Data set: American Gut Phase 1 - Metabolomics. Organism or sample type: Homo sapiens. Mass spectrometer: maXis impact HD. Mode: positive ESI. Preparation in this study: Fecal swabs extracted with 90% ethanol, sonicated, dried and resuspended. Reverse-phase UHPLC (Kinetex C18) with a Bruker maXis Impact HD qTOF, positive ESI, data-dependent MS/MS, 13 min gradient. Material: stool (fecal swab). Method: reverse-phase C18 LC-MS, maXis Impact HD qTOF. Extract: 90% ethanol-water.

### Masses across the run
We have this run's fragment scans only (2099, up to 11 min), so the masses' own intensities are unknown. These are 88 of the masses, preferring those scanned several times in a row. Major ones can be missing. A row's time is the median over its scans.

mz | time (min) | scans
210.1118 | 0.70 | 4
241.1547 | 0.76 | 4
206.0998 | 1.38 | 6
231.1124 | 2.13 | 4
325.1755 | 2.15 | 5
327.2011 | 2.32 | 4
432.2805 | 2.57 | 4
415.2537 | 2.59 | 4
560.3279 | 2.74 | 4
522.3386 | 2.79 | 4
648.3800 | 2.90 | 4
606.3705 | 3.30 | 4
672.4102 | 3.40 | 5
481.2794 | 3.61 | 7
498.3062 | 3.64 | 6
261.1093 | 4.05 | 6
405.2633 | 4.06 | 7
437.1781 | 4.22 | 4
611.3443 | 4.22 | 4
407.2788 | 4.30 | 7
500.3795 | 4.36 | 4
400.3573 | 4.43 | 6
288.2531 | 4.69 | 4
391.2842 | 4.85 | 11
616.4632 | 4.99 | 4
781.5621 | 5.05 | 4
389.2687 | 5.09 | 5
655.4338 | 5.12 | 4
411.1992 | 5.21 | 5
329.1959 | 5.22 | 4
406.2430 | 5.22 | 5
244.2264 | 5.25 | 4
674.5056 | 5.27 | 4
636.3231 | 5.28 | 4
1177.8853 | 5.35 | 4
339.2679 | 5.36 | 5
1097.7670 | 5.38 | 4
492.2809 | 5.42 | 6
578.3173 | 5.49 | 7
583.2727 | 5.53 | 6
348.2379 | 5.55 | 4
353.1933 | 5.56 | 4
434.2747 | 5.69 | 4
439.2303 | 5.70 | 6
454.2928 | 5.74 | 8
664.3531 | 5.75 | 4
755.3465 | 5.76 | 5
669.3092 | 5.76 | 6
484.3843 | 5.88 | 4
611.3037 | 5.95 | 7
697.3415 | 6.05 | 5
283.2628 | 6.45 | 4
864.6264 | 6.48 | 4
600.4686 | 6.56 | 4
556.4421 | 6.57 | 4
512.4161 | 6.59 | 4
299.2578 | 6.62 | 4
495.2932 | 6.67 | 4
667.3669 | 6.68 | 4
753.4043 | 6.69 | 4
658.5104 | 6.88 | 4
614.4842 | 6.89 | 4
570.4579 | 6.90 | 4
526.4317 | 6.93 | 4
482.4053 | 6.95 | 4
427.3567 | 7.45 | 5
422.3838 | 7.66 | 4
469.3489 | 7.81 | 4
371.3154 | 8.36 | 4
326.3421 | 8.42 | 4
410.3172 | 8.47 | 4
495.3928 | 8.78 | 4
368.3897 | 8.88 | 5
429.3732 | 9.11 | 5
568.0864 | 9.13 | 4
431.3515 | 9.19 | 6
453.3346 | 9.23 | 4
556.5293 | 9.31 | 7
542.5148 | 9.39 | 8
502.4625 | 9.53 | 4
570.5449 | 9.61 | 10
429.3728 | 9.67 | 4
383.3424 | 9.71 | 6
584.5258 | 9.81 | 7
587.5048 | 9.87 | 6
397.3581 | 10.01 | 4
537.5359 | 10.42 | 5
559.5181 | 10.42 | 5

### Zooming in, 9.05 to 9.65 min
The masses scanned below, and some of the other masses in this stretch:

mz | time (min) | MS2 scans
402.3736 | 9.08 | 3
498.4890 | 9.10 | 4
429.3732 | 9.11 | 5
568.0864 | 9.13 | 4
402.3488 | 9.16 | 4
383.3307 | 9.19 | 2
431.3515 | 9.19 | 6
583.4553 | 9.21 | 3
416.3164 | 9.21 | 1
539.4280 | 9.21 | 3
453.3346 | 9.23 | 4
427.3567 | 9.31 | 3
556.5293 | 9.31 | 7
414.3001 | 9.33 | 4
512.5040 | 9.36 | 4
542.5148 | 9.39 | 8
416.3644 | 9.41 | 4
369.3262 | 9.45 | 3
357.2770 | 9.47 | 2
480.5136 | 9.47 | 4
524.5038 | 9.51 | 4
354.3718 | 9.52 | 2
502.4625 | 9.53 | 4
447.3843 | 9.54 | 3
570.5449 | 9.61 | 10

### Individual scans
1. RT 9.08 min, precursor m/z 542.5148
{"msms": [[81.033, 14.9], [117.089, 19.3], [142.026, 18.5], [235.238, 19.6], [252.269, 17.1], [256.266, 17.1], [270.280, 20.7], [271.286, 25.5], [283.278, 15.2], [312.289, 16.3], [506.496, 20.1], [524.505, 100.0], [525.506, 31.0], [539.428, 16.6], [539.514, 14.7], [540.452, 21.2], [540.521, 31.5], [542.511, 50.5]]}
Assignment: Best ion formula, uncertain: C33H68NO4+.

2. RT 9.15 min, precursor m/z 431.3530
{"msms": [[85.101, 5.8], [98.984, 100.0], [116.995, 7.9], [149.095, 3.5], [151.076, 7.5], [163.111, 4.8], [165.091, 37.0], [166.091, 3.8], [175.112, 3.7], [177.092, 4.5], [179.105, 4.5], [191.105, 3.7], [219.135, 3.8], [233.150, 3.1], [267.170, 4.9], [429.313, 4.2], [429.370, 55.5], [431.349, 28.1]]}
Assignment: Best ion formula, uncertain: C28H47O3+. This scan alone may not settle the call. Some main peaks are unassigned, so the spectrum may be mixed.

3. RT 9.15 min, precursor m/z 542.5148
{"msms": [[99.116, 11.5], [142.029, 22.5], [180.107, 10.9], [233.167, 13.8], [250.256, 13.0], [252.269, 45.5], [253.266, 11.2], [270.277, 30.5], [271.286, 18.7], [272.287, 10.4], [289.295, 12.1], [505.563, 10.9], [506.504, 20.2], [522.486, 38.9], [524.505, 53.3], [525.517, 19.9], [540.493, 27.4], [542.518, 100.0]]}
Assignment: Neutral losses: H2O to 524.505. By mass alone: 99.116 C7H15+.

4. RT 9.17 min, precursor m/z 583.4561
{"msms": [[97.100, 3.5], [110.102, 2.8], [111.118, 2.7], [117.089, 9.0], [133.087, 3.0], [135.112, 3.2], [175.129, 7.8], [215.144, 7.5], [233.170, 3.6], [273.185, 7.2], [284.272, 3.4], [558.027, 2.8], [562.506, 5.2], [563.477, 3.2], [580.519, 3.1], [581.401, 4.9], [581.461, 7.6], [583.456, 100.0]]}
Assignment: By mass alone: 135.112 C5H15N2O2+, 97.100 C7H13+.

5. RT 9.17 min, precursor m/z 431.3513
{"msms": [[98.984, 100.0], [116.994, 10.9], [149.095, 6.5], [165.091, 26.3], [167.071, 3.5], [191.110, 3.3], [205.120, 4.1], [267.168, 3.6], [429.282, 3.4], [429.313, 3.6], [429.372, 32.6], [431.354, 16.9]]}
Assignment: Best ion formula, uncertain: C28H47O3+. This scan alone may not settle the call. Some main peaks are unassigned, so the spectrum may be mixed.

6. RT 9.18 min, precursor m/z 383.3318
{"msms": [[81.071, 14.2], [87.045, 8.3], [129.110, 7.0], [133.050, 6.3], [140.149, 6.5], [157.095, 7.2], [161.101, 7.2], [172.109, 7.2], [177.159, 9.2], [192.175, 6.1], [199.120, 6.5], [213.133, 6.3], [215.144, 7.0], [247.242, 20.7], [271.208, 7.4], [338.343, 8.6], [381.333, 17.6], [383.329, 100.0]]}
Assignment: Best ion formula, uncertain: C27H43O+. This scan alone may not settle the call.

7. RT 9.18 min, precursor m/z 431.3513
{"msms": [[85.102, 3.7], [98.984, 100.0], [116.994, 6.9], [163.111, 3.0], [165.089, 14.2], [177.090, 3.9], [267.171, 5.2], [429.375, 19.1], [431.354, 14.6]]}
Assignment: Best ion formula, uncertain: C28H47O3+. This scan alone may not settle the call. Some main peaks are unassigned, so the spectrum may be mixed.

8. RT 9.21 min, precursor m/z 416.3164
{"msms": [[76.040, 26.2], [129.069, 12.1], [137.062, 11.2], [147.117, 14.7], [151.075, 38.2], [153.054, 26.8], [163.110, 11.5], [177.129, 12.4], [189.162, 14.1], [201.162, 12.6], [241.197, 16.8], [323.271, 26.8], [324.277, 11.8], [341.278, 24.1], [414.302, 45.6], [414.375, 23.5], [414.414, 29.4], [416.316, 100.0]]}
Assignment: Best ion formula, uncertain: C26H42NO3+.

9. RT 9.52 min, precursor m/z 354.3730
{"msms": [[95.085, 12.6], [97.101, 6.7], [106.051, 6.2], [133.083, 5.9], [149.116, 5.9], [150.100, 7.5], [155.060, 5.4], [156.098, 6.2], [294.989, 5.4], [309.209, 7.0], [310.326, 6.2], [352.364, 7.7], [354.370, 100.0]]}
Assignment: Best ion formula, uncertain: C23H48NO+. This scan alone may not settle the call.

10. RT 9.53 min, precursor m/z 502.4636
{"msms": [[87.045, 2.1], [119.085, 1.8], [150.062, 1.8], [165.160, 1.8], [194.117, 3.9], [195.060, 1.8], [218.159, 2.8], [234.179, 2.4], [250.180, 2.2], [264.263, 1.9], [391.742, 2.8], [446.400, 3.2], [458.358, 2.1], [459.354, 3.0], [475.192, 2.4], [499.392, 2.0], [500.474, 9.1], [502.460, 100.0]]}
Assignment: Neutral losses: C4H8 to 446.400. By mass alone: 119.085 C9H11+.

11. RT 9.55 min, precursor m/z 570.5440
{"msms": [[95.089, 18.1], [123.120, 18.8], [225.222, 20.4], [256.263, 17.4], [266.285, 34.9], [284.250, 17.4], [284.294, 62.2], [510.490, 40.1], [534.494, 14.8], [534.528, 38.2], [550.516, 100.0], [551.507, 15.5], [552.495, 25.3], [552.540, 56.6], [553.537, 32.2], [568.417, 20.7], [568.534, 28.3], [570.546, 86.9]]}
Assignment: Ion C35H72NO4+, likely [M+H]+ of C35H71NO4; structure open.

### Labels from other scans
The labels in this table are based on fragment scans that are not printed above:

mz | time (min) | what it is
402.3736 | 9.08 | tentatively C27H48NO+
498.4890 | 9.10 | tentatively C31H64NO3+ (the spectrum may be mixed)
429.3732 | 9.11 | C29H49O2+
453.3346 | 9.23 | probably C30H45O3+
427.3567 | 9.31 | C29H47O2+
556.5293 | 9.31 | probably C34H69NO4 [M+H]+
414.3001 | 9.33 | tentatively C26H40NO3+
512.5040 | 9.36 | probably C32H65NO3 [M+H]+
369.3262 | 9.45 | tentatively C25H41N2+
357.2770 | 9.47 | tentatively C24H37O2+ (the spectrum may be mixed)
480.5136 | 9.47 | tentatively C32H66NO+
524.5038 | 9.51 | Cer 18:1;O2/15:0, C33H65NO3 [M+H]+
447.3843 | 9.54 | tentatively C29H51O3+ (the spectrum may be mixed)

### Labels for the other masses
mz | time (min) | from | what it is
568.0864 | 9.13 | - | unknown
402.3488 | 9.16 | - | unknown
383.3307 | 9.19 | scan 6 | tentatively C27H43O+
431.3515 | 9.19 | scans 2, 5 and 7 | tentatively C28H47O3+ (the spectrum may be mixed)
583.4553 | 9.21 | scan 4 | unknown
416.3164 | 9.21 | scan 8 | tentatively C26H42NO3+
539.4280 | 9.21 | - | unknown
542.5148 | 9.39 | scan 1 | tentatively C33H68NO4+
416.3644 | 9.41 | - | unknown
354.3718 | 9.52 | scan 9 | tentatively C23H48NO+
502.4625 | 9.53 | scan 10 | unknown
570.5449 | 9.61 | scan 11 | probably C35H71NO4 [M+H]+